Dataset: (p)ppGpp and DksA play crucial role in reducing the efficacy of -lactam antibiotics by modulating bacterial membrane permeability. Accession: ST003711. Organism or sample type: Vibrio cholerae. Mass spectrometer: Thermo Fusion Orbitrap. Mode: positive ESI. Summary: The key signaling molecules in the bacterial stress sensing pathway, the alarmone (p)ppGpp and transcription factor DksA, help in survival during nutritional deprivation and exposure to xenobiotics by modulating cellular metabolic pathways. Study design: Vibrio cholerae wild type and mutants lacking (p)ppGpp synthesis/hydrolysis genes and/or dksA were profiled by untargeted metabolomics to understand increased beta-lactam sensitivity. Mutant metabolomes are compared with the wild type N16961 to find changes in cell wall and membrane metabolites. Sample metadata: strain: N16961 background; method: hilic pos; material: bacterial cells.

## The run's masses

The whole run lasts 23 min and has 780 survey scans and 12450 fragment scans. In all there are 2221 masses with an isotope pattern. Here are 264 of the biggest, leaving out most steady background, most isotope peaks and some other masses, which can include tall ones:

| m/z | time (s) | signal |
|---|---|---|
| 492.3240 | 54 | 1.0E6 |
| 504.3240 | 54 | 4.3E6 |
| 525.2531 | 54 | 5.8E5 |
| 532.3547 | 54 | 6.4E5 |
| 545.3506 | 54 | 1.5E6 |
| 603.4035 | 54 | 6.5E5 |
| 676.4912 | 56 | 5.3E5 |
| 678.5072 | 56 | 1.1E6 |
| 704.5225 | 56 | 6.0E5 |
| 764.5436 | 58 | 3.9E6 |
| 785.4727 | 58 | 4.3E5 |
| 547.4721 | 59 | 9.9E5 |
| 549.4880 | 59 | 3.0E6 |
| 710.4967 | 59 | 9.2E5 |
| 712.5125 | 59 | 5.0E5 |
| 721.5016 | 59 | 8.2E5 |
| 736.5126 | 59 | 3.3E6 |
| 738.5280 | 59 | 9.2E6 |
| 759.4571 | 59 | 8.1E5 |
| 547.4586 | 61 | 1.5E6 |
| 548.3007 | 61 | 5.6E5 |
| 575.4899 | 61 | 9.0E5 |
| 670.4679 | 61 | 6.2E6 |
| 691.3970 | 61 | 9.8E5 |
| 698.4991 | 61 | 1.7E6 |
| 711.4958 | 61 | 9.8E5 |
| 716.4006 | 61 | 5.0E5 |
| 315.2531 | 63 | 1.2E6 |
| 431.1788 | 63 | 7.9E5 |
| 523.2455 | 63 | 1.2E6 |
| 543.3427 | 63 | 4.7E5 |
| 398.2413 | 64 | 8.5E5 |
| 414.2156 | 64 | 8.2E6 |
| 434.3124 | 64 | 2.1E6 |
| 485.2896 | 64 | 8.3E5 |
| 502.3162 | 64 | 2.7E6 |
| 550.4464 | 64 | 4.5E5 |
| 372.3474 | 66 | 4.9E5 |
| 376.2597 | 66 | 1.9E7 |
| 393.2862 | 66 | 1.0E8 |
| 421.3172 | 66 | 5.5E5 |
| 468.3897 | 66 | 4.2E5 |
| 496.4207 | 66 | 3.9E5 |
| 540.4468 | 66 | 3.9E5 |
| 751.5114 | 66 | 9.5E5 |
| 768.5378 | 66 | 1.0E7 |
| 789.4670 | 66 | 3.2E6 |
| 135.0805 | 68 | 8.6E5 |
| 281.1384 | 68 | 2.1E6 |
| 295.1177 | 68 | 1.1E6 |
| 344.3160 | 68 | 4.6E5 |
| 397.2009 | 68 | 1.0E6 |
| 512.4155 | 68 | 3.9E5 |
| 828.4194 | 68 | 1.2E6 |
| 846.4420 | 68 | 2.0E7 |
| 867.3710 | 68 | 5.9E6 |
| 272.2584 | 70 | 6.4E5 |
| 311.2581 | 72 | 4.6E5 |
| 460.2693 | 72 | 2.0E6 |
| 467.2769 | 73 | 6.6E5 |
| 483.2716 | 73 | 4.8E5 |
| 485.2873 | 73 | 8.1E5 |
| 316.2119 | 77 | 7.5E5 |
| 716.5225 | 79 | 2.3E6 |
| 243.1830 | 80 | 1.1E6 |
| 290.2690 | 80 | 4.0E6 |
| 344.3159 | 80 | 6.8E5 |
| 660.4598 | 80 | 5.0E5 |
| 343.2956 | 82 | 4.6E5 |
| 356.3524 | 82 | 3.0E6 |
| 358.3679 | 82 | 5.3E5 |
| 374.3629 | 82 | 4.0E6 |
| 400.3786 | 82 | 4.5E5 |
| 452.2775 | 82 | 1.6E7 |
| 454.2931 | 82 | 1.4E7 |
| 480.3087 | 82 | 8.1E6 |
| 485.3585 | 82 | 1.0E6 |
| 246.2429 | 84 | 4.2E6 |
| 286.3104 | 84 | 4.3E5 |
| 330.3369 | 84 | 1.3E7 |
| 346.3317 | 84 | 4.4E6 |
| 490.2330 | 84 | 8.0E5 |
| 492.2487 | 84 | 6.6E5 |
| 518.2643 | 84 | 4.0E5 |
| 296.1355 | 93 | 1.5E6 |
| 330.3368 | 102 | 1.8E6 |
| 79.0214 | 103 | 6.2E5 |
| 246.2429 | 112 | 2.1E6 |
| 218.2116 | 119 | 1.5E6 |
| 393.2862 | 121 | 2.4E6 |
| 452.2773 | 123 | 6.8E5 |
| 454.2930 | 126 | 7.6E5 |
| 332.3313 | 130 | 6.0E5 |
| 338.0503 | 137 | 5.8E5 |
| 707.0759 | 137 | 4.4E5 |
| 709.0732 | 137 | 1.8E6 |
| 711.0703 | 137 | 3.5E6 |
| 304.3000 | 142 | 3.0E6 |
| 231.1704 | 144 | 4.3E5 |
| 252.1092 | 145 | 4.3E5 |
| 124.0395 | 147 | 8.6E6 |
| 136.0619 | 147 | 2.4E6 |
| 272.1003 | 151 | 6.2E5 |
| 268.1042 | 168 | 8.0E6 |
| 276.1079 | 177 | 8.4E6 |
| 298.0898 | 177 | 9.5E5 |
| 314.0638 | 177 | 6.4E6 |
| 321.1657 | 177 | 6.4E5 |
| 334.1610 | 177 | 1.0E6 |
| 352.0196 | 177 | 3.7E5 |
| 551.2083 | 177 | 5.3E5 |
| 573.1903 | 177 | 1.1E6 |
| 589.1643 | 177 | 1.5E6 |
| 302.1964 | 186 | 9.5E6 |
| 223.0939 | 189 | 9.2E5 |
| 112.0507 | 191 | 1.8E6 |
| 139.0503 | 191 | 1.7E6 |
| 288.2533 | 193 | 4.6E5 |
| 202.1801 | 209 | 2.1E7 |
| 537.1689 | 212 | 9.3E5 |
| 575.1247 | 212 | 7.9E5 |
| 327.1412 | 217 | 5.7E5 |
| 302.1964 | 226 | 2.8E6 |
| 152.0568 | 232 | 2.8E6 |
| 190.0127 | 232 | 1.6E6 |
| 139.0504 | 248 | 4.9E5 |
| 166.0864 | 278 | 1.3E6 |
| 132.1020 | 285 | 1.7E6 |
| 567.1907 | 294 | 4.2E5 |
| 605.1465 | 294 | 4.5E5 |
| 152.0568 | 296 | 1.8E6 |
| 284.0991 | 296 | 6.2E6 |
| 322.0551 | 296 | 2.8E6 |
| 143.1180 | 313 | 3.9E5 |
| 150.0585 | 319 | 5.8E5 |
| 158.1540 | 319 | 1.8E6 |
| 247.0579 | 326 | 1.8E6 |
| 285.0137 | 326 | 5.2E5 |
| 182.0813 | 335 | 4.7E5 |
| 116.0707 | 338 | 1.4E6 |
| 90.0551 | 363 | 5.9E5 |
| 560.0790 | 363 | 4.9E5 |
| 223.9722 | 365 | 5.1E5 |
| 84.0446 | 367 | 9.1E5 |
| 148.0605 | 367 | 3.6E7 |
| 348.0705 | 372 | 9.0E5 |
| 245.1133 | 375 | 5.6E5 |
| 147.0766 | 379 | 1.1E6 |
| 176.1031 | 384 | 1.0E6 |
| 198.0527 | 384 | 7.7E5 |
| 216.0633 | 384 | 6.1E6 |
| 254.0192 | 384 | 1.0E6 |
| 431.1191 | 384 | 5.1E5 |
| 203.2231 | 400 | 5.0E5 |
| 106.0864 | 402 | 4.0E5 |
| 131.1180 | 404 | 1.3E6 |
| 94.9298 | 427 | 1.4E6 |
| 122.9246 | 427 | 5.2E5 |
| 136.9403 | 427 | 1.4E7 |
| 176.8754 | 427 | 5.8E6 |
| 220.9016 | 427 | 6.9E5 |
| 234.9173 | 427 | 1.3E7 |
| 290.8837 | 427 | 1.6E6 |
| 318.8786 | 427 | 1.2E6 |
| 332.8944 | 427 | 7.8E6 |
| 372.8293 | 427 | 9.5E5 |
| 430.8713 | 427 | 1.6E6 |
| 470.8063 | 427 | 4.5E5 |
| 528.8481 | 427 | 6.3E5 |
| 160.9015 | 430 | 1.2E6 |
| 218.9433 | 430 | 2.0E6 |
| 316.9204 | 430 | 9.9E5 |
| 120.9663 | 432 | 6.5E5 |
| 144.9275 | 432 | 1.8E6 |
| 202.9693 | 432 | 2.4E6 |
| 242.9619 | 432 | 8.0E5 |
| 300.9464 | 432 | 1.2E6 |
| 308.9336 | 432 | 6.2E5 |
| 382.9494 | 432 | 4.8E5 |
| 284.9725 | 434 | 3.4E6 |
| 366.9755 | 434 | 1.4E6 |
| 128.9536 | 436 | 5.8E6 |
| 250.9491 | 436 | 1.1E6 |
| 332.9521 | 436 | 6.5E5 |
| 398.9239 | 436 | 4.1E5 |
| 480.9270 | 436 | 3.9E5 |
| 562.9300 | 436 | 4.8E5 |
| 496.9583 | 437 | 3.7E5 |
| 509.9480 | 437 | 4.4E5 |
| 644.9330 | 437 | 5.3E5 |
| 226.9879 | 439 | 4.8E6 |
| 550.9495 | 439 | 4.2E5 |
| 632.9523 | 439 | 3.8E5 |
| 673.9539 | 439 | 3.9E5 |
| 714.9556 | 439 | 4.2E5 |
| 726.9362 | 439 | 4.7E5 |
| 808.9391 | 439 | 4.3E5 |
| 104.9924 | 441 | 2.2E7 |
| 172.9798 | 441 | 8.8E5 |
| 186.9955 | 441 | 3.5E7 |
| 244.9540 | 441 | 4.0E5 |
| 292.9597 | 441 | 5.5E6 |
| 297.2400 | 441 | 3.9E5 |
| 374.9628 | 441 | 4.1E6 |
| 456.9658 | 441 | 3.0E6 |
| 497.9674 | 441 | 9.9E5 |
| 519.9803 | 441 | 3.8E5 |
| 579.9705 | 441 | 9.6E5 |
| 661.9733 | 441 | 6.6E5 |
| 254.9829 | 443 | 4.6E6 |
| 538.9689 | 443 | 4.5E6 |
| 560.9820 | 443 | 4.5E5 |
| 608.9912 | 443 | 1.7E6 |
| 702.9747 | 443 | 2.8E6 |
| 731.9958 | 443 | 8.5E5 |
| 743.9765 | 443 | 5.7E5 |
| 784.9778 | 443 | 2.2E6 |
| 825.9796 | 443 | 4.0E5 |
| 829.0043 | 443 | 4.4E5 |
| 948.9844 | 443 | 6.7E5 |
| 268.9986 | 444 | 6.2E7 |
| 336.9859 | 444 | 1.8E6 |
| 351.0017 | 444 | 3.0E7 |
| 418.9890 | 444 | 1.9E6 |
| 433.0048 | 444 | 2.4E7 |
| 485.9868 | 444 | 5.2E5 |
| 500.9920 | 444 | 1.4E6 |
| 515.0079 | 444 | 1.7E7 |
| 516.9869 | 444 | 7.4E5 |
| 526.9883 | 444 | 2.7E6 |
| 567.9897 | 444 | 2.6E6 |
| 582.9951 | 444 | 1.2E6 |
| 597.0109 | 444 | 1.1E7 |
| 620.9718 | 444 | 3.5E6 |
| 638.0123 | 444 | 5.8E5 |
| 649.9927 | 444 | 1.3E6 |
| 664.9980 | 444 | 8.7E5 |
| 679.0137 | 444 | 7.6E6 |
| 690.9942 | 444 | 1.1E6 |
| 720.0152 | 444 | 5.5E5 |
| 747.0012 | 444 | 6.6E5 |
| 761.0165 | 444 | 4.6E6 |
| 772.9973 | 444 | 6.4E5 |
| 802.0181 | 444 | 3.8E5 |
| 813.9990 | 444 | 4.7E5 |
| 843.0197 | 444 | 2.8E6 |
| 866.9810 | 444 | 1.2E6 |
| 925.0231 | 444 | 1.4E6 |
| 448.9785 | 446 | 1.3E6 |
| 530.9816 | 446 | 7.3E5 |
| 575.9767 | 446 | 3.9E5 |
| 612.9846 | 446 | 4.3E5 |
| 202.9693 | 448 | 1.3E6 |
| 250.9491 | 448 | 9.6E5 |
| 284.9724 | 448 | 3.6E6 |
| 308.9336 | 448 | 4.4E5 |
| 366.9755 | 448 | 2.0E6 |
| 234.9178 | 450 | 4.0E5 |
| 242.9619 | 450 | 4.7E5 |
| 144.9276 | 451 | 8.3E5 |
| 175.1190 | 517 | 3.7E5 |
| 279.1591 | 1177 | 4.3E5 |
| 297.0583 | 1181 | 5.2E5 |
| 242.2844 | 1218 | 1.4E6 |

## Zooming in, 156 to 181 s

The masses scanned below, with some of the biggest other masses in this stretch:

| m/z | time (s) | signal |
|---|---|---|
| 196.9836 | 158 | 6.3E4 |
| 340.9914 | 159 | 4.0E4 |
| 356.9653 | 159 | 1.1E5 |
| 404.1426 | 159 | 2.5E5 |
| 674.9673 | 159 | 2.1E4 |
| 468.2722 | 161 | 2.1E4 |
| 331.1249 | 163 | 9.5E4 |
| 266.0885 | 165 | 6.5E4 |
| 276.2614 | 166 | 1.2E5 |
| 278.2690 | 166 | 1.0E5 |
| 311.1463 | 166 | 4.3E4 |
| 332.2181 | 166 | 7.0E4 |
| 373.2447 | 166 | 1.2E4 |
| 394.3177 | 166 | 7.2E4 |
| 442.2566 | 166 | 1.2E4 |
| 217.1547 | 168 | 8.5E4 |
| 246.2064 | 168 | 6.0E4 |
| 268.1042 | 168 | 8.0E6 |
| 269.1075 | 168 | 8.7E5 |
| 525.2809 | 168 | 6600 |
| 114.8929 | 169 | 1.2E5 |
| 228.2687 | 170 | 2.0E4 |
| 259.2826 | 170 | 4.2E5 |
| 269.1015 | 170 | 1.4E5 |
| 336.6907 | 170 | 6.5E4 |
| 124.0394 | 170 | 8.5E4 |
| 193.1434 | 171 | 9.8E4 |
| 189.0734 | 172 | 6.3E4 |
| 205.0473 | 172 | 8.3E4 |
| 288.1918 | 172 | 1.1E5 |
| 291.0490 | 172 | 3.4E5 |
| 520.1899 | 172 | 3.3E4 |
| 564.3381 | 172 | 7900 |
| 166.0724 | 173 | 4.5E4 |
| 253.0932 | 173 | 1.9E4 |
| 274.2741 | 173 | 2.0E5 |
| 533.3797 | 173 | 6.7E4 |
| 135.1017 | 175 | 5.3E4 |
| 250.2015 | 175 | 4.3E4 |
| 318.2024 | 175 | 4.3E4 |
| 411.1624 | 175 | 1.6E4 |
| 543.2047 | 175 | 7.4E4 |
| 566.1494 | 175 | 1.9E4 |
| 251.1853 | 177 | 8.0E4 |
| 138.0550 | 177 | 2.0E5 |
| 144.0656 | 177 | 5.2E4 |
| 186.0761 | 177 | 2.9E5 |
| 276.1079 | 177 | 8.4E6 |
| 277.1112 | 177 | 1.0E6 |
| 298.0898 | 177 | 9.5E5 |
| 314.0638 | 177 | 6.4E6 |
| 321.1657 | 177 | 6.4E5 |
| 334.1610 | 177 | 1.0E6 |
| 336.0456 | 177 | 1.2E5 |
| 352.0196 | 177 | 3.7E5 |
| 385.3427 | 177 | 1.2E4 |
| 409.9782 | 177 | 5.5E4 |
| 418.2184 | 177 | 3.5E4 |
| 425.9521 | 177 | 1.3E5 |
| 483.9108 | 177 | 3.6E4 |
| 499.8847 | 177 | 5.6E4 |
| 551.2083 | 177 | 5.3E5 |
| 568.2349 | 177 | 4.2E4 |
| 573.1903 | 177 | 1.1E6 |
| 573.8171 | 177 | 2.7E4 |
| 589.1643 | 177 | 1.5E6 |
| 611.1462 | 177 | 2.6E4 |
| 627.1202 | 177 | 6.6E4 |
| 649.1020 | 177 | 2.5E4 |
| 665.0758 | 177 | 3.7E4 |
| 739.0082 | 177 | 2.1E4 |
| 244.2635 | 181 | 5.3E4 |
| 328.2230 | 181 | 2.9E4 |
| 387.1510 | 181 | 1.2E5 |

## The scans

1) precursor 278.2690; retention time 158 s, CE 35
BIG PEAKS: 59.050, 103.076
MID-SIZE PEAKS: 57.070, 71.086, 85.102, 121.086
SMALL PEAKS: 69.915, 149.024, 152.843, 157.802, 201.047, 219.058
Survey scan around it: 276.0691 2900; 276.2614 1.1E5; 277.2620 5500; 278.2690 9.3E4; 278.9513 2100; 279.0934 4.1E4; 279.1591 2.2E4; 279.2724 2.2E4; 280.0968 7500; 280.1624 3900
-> Tentatively 1-[2-(2-methoxyethoxy)ethoxy]decane, CCCCCCCCCCOCCOCCOC or a related isomer (C15H32O3, [M+NH4]+). Estimated probability 0.52. Likely class: Organooxygen compounds.
Peaks:
  57.070: C4H9+
  59.050: C3H7O+
  71.086: C5H11+
  85.102: C6H13+
  103.076: C5H11O2+
  121.086: C5H13O3+ (loss of C10H23N)

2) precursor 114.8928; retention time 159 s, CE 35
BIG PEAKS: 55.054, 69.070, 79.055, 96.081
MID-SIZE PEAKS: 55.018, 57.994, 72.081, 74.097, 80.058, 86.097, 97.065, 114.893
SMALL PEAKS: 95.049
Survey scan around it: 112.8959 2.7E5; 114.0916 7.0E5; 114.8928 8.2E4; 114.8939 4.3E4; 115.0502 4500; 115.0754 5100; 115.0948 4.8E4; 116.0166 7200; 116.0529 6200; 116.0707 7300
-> Formula: undetermined. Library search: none. The spectrum may be mixed.

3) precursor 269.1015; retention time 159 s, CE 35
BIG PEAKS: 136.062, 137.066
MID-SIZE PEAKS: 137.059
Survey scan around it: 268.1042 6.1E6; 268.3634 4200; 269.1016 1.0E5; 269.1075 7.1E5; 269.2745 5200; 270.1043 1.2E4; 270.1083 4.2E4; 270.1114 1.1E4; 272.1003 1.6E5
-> Formula: undetermined. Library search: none. The spectrum may be mixed.

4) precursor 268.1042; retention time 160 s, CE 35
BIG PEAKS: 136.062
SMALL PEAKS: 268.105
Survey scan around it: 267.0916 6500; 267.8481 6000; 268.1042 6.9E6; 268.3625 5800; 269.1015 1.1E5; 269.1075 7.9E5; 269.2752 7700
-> Likely Adenosine, Nc1ncnc2c1ncn2C1OC(CO)C(O)C1O (C10H13N5O4, [M+H]+). A better scan would help confirm this. Estimated probability 0.73.
Candidates for C10H13N5O4 [M+H]+, with the chance of each:
  Adenosine, Nc1ncnc2c1ncn2C1OC(CO)C(O)C1O, p=73%
  not listed, p=27%
Peaks:
  136.062: C5H6N5+ protonated adenine
  268.105: C10H14N5O4+ precursor

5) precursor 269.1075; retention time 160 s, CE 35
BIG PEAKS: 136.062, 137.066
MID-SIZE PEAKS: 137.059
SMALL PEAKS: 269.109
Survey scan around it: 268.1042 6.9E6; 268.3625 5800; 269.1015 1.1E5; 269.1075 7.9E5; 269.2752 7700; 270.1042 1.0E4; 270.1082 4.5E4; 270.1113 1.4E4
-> Likely Adenosine, Nc1ncnc2c1ncn2C1OC(CO)C(O)C1O (C10H13N5O4, [M+H]+). The selected precursor is its M+1 isotope peak. Estimated probability 0.73.

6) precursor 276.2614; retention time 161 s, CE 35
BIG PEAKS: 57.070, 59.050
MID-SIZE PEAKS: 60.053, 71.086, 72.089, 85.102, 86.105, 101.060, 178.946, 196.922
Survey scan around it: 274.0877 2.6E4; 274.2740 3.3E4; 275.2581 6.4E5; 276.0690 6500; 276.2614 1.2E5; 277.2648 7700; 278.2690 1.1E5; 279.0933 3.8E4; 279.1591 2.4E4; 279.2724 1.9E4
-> Ion C16H35O3+, likely [M+H]+ of C16H34O3; structure open. The selected precursor is its M+1 isotope peak. Estimated probability 0.90.

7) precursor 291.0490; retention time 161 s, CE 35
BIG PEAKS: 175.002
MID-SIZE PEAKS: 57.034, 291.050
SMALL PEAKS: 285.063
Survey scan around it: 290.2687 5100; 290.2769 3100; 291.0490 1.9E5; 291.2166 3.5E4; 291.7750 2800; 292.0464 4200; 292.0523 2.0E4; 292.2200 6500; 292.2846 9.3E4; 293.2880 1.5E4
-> Tentative composition C10H12KN4O4+. Estimated probability 0.60.
Candidates for C10H12N4O4 [M+K]+, with the chance of each:
  Deoxyinosine, O=c1[nH]cnc2c1ncn2C1CC(O)C(CO)O1, p=34%
  not listed, p=66%
Peaks:
  57.034: C3H5O+
  175.002: C5H4KN4O+ (loss of C5H8O3)
  291.050: C10H12KN4O4+ precursor

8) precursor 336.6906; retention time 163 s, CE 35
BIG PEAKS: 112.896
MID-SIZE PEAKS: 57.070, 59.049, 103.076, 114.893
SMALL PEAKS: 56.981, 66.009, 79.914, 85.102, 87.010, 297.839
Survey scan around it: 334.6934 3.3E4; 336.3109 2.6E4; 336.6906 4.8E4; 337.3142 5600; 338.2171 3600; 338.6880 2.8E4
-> Reads as inorganic or metal-containing ion. Estimated probability 0.80.

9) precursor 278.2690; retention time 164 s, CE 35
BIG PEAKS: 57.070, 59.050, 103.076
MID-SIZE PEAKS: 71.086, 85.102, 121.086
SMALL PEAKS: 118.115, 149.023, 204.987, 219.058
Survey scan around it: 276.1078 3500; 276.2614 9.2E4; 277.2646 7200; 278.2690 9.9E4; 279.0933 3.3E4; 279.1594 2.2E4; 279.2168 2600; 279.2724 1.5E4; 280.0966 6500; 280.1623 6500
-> Tentatively 1-[2-(2-methoxyethoxy)ethoxy]decane, CCCCCCCCCCOCCOCCOC or a related isomer (C15H32O3, [M+NH4]+). Estimated probability 0.52.
Peaks:
  57.070: C4H9+
  59.050: C3H7O+
  71.086: C5H11+
  85.102: C6H13+
  103.076: C5H11O2+
  121.086: C5H13O3+ (loss of C10H23N)

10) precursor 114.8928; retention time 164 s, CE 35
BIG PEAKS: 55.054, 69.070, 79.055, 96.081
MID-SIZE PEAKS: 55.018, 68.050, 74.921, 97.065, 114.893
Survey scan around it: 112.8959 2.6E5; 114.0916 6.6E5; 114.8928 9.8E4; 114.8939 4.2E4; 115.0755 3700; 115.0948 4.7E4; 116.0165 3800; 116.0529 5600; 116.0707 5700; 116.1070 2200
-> Formula: undetermined. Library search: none.

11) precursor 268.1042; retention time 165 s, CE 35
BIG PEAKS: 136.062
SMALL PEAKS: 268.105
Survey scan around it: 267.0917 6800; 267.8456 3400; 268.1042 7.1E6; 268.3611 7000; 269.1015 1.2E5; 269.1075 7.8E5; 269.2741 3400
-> Likely Adenosine, Nc1ncnc2c1ncn2C1OC(CO)C(O)C1O (C10H13N5O4, [M+H]+). A better scan would help confirm this. Estimated probability 0.73.
Candidates for C10H13N5O4 [M+H]+, with the chance of each:
  Adenosine, Nc1ncnc2c1ncn2C1OC(CO)C(O)C1O, p=73%
  not listed, p=27%
Peaks:
  136.062: C5H6N5+ protonated adenine
  268.105: C10H14N5O4+ precursor

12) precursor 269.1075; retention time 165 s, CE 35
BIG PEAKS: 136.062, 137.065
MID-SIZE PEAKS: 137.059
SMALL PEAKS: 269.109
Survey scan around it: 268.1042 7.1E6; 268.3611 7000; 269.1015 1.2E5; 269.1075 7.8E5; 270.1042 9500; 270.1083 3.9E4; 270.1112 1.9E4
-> Likely Adenosine, Nc1ncnc2c1ncn2C1OC(CO)C(O)C1O (C10H13N5O4, [M+H]+). The selected precursor is its M+1 isotope peak. Estimated probability 0.73.

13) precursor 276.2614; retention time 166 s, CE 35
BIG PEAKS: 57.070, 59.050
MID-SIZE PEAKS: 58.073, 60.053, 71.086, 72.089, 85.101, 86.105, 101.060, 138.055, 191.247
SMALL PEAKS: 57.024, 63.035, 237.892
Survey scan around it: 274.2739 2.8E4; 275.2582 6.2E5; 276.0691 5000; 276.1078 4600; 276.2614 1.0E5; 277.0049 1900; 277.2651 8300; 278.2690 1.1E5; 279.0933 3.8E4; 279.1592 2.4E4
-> Ion C16H35O3+, likely [M+H]+ of C16H34O3; structure open. The selected precursor is its M+1 isotope peak. Estimated probability 0.91.

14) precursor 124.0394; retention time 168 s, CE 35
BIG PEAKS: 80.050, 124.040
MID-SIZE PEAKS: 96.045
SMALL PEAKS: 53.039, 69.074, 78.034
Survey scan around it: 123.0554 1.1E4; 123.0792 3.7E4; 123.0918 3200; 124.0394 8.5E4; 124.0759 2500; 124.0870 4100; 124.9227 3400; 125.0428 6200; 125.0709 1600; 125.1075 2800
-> Tentatively nicotinic acid, O=C(O)c1cccnc1 (C6H5NO2, [M+H]+). Estimated probability 0.61.
Candidates for C6H5NO2 [M+H]+, with the chance of each:
  nicotinic acid, O=C(O)c1cccnc1, p=61%
  Isonicotinic acid, O=C(O)c1ccncc1, p=11%
  not listed, p=28%
Peaks:
  53.039: C4H5+ (loss of C2HNO2)
  78.034: C5H4N+ (loss of CH2O2)
  80.050: C5H6N+ (loss of CO2)
  96.045: C5H6NO+ (loss of CO)
  124.040: C6H6NO2+ precursor

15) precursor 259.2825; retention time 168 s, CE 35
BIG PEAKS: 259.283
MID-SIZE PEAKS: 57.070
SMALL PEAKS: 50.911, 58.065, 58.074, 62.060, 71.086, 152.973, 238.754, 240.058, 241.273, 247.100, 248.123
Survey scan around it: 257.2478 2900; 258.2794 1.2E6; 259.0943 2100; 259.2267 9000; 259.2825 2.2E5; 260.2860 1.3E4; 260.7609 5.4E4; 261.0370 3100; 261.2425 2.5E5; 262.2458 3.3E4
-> Tentative composition C16H36NO+. The selected precursor is its M+1 isotope peak. Estimated probability 0.88.

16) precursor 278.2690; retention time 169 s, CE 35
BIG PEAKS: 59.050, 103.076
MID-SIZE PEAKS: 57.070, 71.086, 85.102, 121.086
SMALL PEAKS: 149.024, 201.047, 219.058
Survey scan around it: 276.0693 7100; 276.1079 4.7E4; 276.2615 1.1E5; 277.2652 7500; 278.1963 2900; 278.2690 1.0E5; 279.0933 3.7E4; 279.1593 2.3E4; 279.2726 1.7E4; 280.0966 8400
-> Tentatively 1-[2-(2-methoxyethoxy)ethoxy]decane, CCCCCCCCCCOCCOCCOC or a related isomer (C15H32O3, [M+NH4]+). Estimated probability 0.52.
Peaks:
  57.070: C4H9+
  59.050: C3H7O+
  71.086: C5H11+
  85.102: C6H13+
  103.076: C5H11O2+
  121.086: C5H13O3+ (loss of C10H23N)

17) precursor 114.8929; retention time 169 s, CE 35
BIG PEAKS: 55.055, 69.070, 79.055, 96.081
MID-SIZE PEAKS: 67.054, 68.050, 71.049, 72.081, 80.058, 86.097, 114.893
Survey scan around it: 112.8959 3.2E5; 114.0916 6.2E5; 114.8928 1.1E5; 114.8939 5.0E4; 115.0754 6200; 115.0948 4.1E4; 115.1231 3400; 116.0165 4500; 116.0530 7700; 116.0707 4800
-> Formula: undetermined. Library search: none.

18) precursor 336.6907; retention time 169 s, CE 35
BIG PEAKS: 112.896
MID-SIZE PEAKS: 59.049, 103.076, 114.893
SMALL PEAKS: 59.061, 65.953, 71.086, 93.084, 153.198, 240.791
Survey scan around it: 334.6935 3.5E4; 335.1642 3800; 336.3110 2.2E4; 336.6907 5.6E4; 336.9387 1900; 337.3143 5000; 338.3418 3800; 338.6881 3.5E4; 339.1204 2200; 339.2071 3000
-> Reads as inorganic or metal-containing ion. Estimated probability 0.80.

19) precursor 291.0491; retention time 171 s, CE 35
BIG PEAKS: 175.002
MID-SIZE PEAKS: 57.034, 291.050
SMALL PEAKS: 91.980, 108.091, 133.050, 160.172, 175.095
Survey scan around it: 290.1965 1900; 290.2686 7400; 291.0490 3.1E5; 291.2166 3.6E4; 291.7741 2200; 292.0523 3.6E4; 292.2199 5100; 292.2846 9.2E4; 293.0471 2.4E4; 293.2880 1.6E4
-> Ranked ion formulas (unconfirmed): C8H12N4O6P+, score 0.46. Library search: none.

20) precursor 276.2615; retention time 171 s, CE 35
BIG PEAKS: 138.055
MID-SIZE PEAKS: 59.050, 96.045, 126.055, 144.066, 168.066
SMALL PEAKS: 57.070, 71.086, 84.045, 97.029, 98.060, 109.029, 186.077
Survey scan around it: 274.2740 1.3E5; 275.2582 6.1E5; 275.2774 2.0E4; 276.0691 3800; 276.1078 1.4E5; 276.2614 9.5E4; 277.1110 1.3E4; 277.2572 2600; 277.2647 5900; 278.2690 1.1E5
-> The ion is C16H35O3+. The selected precursor is its M+1 isotope peak. The spectrum may be mixed.

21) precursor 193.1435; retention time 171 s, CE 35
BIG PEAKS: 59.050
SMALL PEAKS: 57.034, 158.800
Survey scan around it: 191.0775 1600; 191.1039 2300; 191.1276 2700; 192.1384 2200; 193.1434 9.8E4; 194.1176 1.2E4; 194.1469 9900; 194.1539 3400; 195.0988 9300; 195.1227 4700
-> Ion C9H21O4+, likely [M+H]+ of C9H20O4; structure open. Estimated probability 0.72.
Peaks:
  57.034: C3H5O+
  59.050: C3H7O+ (loss of C6H14O3)

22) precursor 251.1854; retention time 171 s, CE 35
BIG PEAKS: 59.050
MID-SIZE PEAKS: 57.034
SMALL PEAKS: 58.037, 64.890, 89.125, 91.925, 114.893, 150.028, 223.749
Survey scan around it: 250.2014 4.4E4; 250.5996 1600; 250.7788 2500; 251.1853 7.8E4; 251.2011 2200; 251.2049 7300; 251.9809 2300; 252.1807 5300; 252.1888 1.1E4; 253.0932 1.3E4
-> Tentatively Tetrapropylene glycol, CC(O)COC(C)COC(C)COC(C)CO (C12H26O5, [M+H]+). Estimated probability 0.65.
Candidates for C12H26O5 [M+H]+, with the chance of each:
  Tetrapropylene glycol, CC(O)COC(C)COC(C)COC(C)CO, p=65%
  CC(O)COC(C)COCC(C)OCC(C)O, p=5%
  not listed, p=30%
Peaks:
  57.034: C3H5O+
  59.050: C3H7O+ (loss of C9H20O4)

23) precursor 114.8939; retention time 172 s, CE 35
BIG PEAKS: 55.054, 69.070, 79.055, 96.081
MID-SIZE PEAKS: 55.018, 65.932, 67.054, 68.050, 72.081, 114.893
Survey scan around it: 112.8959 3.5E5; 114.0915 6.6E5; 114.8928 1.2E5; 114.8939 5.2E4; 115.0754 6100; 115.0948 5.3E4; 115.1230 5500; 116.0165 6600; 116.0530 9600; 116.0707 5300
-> Formula: undetermined. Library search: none. The spectrum may be mixed.

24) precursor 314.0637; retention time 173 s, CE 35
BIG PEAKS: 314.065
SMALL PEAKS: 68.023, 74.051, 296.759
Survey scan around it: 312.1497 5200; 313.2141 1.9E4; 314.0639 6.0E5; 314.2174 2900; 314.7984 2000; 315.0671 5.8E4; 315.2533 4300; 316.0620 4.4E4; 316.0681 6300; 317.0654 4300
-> The ion is C11H17KNO7+. This ion alone may not settle the call.

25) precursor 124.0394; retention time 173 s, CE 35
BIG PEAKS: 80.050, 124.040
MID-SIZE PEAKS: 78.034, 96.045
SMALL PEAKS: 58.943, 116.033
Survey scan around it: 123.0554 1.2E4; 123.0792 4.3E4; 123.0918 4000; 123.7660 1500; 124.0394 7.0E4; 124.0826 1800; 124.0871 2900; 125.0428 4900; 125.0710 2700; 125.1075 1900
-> Tentatively nicotinic acid, O=C(O)c1cccnc1 (C6H5NO2, [M+H]+). Estimated probability 0.55.
Candidates for C6H5NO2 [M+H]+, with the chance of each:
  nicotinic acid, O=C(O)c1cccnc1, p=55%
  Isonicotinic acid, O=C(O)c1ccncc1, p=16%
  not listed, p=29%
Peaks:
  78.034: C5H4N+ (loss of CH2O2)
  80.050: C5H6N+ (loss of CO2)
  96.045: C5H6NO+ (loss of CO)
  124.040: C6H6NO2+ precursor

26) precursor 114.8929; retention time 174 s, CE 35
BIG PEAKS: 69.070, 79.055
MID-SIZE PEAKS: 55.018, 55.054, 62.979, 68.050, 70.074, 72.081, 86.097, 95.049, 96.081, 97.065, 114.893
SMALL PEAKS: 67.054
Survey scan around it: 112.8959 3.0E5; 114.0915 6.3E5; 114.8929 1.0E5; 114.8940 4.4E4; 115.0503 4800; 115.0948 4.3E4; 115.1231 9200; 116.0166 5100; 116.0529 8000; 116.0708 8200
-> Formula: undetermined. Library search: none. The spectrum may be mixed.

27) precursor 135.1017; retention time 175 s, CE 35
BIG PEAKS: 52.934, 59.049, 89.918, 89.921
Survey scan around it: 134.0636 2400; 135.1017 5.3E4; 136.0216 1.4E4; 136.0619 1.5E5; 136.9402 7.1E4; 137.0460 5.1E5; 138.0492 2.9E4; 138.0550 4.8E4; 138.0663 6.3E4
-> Ion C6H15O3+, likely [M+H]+ of C6H14O3; structure open. Some main peaks are unassigned, so the spectrum may be mixed.

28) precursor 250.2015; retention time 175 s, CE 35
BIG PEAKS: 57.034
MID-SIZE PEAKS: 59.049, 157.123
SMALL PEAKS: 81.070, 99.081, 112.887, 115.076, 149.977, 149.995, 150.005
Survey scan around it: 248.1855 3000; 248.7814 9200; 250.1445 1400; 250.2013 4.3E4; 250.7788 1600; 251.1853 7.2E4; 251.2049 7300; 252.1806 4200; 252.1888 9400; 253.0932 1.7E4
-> Tentative composition C12H28NO4+. Estimated probability 0.67.
Candidates for C12H24O4 [M+NH4]+, with the chance of each:
  C=CCOCC(C)OCC(C)OCC(C)O, p=31%
  2-[2-(2-prop-2-enoxypropoxy)propoxy]propan-1-ol, C=CCOC(C)COC(C)COC(C)CO, p=5%
  not listed, p=64%
Peaks:
  57.034: C3H5O+
  59.049: C3H7O+ (loss of C9H21NO3)
  81.070: C6H9+
  99.081: C6H11O+
  115.076: C6H11O2+
  157.123: C9H17O2+

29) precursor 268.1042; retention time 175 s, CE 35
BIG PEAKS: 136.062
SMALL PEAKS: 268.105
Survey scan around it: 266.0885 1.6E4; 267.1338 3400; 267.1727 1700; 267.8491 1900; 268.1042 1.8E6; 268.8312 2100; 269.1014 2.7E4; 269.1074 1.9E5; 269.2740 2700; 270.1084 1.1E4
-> The ion is C10H14N5O4+. A better scan would help confirm this. Estimated probability 0.95.
Candidates for C10H13N5O4 [M+H]+, with the chance of each:
  Adenosine, Nc1ncnc2c1ncn2C1OC(CO)C(O)C1O, p=31%
  2-(hydroxymethyl)-5-(2-imino-1H-purin-9-yl)oxolane-3,4-diol, N=c1nc2c(c[nH]1)ncn2C1OC(CO)C(O)C1O, p=6%
  not listed, p=63%
Peaks:
  136.062: C5H6N5+ (loss of C5H8O4)
  268.105: C10H14N5O4+ precursor

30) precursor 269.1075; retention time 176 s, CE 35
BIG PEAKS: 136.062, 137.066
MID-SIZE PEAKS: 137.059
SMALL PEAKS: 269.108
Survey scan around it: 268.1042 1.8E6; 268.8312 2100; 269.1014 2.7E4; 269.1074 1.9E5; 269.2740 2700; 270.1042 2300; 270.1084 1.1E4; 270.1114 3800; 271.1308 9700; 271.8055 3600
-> The ion is C10H14N5O4+. The selected precursor is its M+1 isotope peak. Estimated probability 0.95.

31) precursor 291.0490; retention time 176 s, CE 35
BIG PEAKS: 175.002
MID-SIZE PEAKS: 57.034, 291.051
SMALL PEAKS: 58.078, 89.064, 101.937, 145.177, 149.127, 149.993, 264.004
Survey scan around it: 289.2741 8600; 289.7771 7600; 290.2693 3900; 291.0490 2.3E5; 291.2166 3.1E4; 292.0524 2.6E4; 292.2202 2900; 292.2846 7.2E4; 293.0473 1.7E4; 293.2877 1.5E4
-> Ranked ion formulas (unconfirmed): C8H12N4O6P+, score 0.27. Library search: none.

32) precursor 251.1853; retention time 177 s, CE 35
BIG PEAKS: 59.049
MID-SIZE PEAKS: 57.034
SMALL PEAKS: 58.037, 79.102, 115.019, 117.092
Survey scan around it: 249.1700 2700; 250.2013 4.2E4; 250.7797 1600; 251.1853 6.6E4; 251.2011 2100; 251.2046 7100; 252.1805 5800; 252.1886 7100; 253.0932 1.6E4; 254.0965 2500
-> Tentatively Tetrapropylene glycol, CC(O)COC(C)COC(C)COC(C)CO or a related isomer (C12H26O5, [M+H]+). Estimated probability 0.51.
Candidates for C12H26O5 [M+H]+, with the chance of each:
  Tetrapropylene glycol, CC(O)COC(C)COC(C)COC(C)CO, p=38%
  CC(O)COCC(C)OC(C)COCC(C)O, p=7%
  1-[2-[2-(2-hydroxypropoxy)propoxy]propoxy]propan-2-ol, CC(O)COCC(C)OCC(C)OCC(C)O, p=6%
  3-[3-[3-(3-hydroxypropoxy)propoxy]propoxy]propan-1-ol, OCCCOCCCOCCCOCCCO, p=4%
  not listed, p=45%
Peaks:
  57.034: C3H5O+
  59.049: C3H7O+ (loss of C9H20O4)
  117.092: C6H13O2+ (loss of C6H14O3)

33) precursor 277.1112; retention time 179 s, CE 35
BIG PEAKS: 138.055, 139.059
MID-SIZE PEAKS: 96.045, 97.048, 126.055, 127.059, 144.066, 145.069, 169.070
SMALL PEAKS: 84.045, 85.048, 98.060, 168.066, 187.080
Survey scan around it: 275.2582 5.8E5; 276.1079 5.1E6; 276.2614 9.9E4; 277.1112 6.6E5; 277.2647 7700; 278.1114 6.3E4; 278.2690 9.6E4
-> The ion is C11H18NO7+. The selected precursor is its M+1 isotope peak.

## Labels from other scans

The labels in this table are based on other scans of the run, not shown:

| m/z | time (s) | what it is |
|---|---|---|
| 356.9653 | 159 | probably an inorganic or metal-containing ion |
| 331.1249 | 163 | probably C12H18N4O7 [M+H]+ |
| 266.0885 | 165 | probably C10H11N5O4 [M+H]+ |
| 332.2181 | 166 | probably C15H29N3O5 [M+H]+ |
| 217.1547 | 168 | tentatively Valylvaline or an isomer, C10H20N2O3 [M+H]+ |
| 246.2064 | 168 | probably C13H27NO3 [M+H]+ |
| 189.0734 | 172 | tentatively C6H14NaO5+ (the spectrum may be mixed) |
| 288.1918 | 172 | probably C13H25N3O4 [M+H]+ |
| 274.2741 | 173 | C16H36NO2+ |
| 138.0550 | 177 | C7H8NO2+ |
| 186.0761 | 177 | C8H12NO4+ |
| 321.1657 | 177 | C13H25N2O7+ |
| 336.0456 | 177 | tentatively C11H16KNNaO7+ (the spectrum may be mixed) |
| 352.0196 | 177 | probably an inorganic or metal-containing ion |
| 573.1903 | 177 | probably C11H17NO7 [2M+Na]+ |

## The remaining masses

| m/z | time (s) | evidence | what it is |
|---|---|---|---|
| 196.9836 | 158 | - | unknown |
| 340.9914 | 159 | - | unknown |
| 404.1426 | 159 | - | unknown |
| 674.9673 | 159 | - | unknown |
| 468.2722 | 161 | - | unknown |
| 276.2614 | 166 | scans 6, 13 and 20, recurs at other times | perhaps an isotope peak of C16H35O3+ (perhaps background, or a peak's tail) |
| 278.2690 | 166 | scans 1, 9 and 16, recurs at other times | tentatively 1-[2-(2-methoxyethoxy)ethoxy]decane or an isomer, C15H32O3 [M+NH4]+, usually a lab contaminant (perhaps background, or a peak's tail) |
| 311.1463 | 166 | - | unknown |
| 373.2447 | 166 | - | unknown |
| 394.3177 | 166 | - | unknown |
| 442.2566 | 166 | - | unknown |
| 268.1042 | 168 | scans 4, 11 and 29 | likely Adenosine, C10H13N5O4 [M+H]+ |
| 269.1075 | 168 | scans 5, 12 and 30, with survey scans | probably an isotope peak of 268.1042 |
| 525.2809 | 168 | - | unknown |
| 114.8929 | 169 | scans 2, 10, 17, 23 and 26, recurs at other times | unknown (perhaps background, or a peak's tail) |
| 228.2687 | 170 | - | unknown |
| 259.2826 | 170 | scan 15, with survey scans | probably an isotope peak of 258.2794 |
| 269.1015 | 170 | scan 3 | unknown |
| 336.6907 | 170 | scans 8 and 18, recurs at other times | probably an inorganic or metal-containing ion (perhaps background, or a peak's tail) |
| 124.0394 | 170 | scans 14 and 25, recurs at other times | tentatively nicotinic acid, C6H5NO2 [M+H]+ (perhaps background, or a peak's tail) |
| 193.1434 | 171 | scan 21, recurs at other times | probably C9H20O4 [M+H]+ (perhaps background, or a peak's tail) |
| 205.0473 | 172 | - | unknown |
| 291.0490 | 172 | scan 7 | tentatively C10H12KN4O4+ |
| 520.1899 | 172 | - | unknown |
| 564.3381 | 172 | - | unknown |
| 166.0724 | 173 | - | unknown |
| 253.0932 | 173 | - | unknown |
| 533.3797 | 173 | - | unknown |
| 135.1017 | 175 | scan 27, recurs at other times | probably C6H14O3 [M+H]+ (the spectrum may be mixed) (perhaps background, or a peak's tail) |
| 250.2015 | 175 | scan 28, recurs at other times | tentatively C12H28NO4+ (perhaps background, or a peak's tail) |
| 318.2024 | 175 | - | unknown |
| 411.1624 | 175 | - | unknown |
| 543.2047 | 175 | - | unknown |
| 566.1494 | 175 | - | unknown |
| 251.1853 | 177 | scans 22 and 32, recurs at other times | tentatively Tetrapropylene glycol, C12H26O5 [M+H]+, usually a lab contaminant (perhaps background, or a peak's tail) |
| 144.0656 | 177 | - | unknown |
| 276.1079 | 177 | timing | probably [M+H]+ of the molecule that gives 573.1903 (C11H17NO7) |
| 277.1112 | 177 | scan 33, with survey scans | probably an isotope peak of 276.1079 |
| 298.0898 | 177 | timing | probably [M+Na]+ of the molecule that gives 573.1903 (C11H17NO7) |
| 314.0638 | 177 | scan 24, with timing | probably [M+K]+ of the molecule that gives 573.1903 (C11H17NO7) |
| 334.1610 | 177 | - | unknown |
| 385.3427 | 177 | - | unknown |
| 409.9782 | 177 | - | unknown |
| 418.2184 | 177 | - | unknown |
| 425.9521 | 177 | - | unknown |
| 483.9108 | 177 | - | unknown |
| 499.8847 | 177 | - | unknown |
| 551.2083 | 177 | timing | probably [2M+H]+ of the molecule that gives 573.1903 (C11H17NO7) |
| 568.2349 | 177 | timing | probably [2M+NH4]+ of the molecule that gives 573.1903 (C11H17NO7) |
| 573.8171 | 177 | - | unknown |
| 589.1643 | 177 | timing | probably [2M+K]+ of the molecule that gives 573.1903 (C11H17NO7) |
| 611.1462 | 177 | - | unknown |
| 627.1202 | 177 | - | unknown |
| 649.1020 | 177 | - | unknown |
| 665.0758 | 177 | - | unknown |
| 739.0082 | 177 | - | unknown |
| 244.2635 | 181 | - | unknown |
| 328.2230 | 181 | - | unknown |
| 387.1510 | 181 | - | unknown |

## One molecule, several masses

- At 177 s, 7 masses probably come from one molecule, C11H17NO7: 573.1903 [2M+Na]+, 276.1079 [M+H]+, 298.0898 [M+Na]+, 314.0638 [M+K]+, 551.2083 [2M+H]+, 568.2349 [2M+NH4]+ and 589.1643 [2M+K]+.